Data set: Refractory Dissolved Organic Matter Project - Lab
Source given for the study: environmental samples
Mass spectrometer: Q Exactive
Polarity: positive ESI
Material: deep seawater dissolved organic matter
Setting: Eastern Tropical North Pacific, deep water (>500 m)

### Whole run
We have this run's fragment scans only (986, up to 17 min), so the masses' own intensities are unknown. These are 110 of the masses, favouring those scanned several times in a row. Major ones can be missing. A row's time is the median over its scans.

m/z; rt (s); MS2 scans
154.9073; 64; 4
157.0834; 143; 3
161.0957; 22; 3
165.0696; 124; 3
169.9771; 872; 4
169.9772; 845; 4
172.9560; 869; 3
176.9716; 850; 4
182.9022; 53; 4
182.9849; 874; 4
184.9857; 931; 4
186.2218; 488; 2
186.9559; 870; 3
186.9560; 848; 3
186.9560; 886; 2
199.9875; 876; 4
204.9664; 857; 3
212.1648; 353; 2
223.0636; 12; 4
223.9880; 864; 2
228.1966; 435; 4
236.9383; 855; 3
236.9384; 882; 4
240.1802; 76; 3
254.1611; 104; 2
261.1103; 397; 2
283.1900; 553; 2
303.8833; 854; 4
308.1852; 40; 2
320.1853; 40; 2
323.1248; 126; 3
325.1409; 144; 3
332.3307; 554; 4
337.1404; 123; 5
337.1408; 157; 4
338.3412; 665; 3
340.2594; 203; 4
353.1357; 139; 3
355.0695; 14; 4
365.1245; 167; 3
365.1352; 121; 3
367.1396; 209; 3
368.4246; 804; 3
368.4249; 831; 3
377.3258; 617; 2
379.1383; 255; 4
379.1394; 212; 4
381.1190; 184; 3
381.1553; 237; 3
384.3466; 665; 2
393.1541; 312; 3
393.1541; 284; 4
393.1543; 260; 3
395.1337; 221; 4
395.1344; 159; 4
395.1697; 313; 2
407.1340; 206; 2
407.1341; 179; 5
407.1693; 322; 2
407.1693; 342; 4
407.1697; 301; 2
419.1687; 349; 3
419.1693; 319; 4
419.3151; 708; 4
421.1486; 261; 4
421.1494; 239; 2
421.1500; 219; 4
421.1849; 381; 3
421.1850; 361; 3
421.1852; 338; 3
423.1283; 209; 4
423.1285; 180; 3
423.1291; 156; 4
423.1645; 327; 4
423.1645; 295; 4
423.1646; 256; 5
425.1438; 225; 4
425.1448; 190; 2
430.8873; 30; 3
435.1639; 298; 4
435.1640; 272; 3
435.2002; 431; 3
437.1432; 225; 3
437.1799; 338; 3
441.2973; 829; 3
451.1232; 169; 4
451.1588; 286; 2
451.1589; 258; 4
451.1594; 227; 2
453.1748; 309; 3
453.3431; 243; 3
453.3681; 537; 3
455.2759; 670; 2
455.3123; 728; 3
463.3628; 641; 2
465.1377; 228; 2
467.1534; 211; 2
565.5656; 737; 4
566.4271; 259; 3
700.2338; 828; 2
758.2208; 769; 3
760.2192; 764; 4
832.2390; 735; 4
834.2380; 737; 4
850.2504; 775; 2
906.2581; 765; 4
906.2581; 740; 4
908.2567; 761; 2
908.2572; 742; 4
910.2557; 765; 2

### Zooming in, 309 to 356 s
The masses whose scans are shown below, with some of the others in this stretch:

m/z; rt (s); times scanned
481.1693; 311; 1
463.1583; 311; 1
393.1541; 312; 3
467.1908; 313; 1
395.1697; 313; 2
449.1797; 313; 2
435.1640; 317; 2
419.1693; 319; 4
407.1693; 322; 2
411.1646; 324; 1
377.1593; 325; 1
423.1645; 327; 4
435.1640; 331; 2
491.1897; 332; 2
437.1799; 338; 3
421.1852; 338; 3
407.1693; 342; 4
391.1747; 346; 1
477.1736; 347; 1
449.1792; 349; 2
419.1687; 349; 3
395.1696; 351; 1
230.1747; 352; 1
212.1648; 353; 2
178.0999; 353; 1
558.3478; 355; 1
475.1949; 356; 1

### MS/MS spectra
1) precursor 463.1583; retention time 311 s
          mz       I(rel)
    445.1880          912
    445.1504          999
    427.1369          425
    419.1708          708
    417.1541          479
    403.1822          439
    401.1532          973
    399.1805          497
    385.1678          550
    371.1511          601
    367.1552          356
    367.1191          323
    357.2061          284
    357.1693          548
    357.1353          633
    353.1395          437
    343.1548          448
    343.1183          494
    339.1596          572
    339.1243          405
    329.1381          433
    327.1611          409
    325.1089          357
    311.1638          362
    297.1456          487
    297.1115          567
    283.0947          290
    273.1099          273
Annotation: Mass differences fit 2 H2O to 427.1369, C6H12O6 to 283.0947. Formula: undetermined. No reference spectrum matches.

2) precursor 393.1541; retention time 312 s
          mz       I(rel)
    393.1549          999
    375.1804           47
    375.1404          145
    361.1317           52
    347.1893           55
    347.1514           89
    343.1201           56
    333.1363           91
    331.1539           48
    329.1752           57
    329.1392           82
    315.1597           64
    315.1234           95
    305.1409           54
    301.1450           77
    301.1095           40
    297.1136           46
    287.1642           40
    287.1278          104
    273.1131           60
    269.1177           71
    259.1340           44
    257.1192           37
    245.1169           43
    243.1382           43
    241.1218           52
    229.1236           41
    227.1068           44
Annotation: Composition C20H25O8+; not identified further. A better scan would help confirm this.

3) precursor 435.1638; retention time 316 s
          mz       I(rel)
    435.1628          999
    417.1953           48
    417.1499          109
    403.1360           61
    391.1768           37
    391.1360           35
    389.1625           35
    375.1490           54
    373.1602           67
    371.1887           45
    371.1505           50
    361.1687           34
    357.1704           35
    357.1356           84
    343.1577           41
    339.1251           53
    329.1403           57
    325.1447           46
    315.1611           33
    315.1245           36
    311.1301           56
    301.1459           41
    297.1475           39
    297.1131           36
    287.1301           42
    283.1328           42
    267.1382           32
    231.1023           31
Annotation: Composition C22H27O9+; not identified further. A better scan would help confirm this.

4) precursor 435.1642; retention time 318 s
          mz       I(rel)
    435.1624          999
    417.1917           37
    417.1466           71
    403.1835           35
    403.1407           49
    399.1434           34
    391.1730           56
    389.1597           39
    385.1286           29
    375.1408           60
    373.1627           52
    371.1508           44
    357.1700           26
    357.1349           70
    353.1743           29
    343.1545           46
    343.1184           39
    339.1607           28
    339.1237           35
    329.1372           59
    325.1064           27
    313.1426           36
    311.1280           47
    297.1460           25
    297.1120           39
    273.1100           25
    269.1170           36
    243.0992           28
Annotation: Composition C22H27O9+; not identified further. A better scan would help confirm this.

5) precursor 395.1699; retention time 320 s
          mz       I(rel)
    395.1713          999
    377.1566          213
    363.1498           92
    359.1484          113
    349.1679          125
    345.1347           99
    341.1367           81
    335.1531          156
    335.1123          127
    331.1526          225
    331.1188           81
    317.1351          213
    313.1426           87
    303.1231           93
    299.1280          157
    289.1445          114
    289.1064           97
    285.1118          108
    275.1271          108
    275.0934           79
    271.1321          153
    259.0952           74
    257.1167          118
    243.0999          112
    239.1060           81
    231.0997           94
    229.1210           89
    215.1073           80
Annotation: Mass differences fit 2 H2O to 359.1484, 3 H2O to 341.1367, CH2O2 + H2O to 331.1526, C6H12O6 to 215.1073. Formula: undetermined. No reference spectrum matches.

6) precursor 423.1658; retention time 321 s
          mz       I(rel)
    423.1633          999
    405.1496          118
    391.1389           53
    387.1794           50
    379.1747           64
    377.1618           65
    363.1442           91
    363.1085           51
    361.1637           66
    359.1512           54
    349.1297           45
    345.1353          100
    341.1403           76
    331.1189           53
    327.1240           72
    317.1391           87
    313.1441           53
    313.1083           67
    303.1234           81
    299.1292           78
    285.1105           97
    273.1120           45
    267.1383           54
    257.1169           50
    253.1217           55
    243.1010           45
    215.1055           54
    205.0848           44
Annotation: Composition C21H27O9+; not identified further. A better scan would help confirm this.

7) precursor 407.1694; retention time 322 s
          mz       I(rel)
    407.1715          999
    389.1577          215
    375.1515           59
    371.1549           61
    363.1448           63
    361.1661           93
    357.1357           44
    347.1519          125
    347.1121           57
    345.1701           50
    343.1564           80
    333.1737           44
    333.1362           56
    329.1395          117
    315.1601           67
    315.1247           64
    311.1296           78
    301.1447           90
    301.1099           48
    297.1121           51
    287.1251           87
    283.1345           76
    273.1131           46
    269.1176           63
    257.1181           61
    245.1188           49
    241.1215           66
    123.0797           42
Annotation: Mass differences fit H2O to 389.1577. Fragments with one fitting formula: 123.0797 C8H11O+. Formula: undetermined. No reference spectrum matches.

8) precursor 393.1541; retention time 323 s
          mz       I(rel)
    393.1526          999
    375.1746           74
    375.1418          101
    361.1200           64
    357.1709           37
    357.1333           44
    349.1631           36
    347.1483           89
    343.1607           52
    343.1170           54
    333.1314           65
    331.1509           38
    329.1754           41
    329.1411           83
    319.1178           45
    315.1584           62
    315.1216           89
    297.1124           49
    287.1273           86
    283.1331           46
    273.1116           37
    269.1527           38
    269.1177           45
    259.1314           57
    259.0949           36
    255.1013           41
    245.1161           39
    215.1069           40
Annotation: Ion C20H25O8+, likely [M+H]+ of C20H24O8; structure open.
Peak formulas, by exact mass:
- 393.1526 C20H25O8+ precursor
- 375.1418 C20H23O7+ loss of H2O
- 357.1333 C20H21O6+ loss of 2 H2O
- 349.1631 C19H25O6+ loss of CO2
- 347.1483 C19H23O6+ loss of CH2O2
- 343.1170 C19H19O6+
- 333.1314 C18H21O6+ loss of C2H4O2
- 319.1178 C17H19O6+ loss of C3H6O2
- 315.1584 C19H23O4+ loss of CH2O4
- 315.1216 C18H19O5+ loss of C2H6O3
- 287.1273 C17H19O4+ loss of C3H6O4
- 283.1331 C18H19O3+ loss of C2H6O5
- 273.1116 C16H17O4+ loss of C4H8O4
- 269.1527 C18H21O2+ loss of C2H4O6
- 259.1314 C16H19O3+ loss of C4H6O5
- 259.0949 C15H15O4+ loss of C5H10O4
- 255.1013 C16H15O3+ loss of C4H10O5
- 245.1161 C15H17O3+ loss of C5H8O5

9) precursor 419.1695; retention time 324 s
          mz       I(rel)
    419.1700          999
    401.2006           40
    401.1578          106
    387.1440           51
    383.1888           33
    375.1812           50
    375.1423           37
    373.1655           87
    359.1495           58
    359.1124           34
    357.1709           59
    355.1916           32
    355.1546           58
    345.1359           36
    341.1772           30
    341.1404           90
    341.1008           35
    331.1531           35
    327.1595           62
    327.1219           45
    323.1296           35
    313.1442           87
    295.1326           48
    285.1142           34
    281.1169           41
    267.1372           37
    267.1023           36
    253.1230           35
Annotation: Tentative composition C22H27O8+.

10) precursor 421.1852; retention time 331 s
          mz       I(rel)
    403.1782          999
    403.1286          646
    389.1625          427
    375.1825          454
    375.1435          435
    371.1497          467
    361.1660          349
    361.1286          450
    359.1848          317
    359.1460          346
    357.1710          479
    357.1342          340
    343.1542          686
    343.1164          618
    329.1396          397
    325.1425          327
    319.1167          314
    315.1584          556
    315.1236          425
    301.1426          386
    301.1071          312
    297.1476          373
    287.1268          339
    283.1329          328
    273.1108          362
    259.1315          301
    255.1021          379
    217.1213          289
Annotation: Mass differences fit C2H6O to 375.1435, C6H10O5 to 259.1315. Formula: undetermined. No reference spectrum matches.

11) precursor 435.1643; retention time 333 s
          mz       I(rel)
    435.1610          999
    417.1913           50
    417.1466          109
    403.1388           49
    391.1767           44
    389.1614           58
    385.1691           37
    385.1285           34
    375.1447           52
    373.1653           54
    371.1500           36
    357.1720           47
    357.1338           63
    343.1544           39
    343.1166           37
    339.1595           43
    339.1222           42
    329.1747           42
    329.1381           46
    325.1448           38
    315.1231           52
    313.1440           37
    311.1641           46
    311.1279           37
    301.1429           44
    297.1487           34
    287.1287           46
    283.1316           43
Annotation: Tentative composition C22H27O9+.

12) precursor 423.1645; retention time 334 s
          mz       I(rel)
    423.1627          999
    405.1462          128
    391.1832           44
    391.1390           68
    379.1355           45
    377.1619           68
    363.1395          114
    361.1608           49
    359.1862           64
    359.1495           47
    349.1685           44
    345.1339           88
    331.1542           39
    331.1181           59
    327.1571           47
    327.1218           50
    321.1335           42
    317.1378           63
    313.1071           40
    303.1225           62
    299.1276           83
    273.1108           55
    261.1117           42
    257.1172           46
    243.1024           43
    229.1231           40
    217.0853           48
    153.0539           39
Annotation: Ion C21H27O9+, likely [M+H]+ of C21H26O9; structure open.

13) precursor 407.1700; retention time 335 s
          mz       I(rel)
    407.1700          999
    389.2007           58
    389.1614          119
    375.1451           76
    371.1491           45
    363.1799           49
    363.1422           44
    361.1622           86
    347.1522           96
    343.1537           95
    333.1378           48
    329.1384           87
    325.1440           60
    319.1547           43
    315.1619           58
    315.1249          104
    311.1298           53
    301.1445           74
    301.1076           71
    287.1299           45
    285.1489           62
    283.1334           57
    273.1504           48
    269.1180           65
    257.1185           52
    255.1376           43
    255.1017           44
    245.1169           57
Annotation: Tentative composition C21H27O8+. A better scan would help confirm this.

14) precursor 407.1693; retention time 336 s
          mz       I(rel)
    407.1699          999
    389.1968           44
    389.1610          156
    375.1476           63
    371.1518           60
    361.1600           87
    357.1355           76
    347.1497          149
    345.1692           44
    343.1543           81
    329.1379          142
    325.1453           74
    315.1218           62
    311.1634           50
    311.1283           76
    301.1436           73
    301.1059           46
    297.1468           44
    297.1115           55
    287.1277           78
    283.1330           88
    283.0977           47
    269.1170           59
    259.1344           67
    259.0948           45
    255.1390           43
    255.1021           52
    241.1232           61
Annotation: Tentative composition C21H27O8+. A better scan would help confirm this.

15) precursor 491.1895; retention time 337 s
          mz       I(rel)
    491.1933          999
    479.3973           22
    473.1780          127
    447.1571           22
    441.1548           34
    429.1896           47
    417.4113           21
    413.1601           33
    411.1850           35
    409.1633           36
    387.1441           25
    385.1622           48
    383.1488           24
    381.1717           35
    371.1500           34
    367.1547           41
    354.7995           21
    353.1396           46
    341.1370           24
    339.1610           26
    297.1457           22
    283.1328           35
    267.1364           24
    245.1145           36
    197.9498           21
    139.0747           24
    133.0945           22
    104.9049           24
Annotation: Mass differences fit H2O to 473.1780. Tentative formulas, best first: C24H26F3N4O4+, score 0.13. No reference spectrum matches.

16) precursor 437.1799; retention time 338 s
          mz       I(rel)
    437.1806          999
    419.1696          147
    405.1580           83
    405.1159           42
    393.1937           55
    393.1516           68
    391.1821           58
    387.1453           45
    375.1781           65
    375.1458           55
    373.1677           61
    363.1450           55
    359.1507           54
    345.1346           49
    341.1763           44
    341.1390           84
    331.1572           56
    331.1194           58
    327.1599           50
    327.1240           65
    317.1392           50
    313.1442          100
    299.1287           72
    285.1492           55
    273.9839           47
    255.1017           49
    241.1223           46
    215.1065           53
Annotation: Composition C22H29O9+; not identified further. A better scan would help confirm this.

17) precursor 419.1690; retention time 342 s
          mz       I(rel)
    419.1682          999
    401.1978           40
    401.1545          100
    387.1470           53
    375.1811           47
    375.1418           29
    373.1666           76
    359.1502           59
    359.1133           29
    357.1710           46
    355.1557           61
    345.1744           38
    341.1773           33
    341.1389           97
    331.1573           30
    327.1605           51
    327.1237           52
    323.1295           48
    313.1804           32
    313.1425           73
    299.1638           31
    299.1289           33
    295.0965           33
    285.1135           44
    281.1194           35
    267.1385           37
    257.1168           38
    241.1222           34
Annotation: Composition C22H27O8+; not identified further. A better scan would help confirm this.

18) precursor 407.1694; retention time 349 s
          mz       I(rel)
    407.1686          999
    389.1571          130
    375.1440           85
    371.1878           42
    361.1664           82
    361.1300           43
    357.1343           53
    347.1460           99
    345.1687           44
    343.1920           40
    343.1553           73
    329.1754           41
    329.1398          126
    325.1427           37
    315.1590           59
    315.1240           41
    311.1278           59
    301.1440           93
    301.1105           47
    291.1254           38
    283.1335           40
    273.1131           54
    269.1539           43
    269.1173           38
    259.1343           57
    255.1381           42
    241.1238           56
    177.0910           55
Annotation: Composition C21H27O8+; not identified further. A better scan would help confirm this.

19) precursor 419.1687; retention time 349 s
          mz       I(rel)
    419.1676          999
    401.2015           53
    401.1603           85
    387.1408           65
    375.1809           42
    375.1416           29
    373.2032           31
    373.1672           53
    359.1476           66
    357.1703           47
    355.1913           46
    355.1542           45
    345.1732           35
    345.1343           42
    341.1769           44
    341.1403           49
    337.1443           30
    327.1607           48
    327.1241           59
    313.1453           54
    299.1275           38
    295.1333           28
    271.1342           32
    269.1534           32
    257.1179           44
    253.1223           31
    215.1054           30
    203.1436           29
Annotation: Tentative composition C22H27O8+.

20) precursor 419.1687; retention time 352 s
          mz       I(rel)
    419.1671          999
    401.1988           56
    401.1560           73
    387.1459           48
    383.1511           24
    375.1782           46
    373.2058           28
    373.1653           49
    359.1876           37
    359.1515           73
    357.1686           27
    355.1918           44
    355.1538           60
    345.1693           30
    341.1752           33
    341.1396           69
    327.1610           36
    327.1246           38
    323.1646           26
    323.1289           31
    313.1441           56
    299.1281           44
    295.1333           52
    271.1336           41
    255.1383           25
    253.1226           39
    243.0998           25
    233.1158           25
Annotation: Tentative composition C22H27O8+. A better scan would help confirm this.

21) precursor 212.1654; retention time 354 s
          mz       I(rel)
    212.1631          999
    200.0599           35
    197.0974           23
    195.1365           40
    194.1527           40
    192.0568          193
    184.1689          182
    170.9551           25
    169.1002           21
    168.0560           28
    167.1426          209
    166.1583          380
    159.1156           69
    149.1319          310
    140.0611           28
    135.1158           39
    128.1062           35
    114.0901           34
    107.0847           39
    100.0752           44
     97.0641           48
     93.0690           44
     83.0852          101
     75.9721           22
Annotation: Composition C12H22NO2+; not identified further.
Candidates, with the chance of each:
- azacyclotridecane-2,13-dione, O=C1CCCCCCCCCCC(=O)N1 as [M+H]+, p=0.16
- 12-amino-12-oxododecanoic acid, NC(=O)CCCCCCCCCCC(=O)O as [M+H-H2O]+ (in silico), p=0.09
- not listed, p=0.75
Peak formulas, by exact mass:
- 212.1631 C12H22NO2+ precursor
- 195.1365 C12H19O2+ loss of NH3
- 194.1527 C12H20NO+ loss of H2O
- 184.1689 C11H22NO+ loss of CO
- 167.1426 C11H19O+ loss of CH3NO
- 166.1583 C11H20N+ loss of CH2O2
- 159.1156 C12H15+ loss of 2 H2O + NH3
- 149.1319 C11H17+ loss of CH5NO2
- 135.1158 C10H15+ loss of C2H7NO2
- 128.1062 C7H14NO+ loss of C5H8O
- 114.0901 C6H12NO+ loss of C6H10O
- 107.0847 C8H11+ loss of C4H11NO2
- 100.0752 C5H10NO+ loss of C7H12O
- 97.0641 C6H9O+ loss of C6H13NO
- 93.0690 C7H9+ loss of C5H13NO2
- 83.0852 C6H11+ loss of C6H11NO2

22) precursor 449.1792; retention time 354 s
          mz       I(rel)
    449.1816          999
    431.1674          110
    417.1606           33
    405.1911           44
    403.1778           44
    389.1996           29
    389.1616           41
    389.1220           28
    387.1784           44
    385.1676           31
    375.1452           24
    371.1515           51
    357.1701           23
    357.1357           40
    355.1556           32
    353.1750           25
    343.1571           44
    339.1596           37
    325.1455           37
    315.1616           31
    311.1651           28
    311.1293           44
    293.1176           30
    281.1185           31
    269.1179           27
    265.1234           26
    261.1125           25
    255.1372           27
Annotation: Composition C23H29O9+; not identified further. A better scan would help confirm this.

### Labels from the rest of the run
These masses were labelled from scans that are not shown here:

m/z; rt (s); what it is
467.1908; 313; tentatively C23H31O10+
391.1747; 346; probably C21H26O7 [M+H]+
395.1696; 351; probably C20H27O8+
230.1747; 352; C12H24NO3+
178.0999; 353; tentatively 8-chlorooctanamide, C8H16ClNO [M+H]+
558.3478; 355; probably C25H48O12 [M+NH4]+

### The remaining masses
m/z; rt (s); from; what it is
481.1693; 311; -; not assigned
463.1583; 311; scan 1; not assigned
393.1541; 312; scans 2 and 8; probably C20H24O8 [M+H]+
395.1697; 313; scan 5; not assigned
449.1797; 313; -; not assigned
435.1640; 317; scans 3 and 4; probably C22H27O9+
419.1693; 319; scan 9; tentatively C22H27O8+
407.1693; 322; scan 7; not assigned
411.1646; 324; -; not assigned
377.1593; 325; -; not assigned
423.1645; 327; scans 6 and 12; probably C21H26O9 [M+H]+
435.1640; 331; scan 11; tentatively C22H27O9+
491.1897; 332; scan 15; not assigned
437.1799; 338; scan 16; probably C22H29O9+
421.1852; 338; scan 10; not assigned
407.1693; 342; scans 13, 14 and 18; tentatively C21H27O8+
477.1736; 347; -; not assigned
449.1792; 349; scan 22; probably C23H29O9+
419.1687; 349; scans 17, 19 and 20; probably C22H27O8+
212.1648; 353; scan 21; C12H22NO2+
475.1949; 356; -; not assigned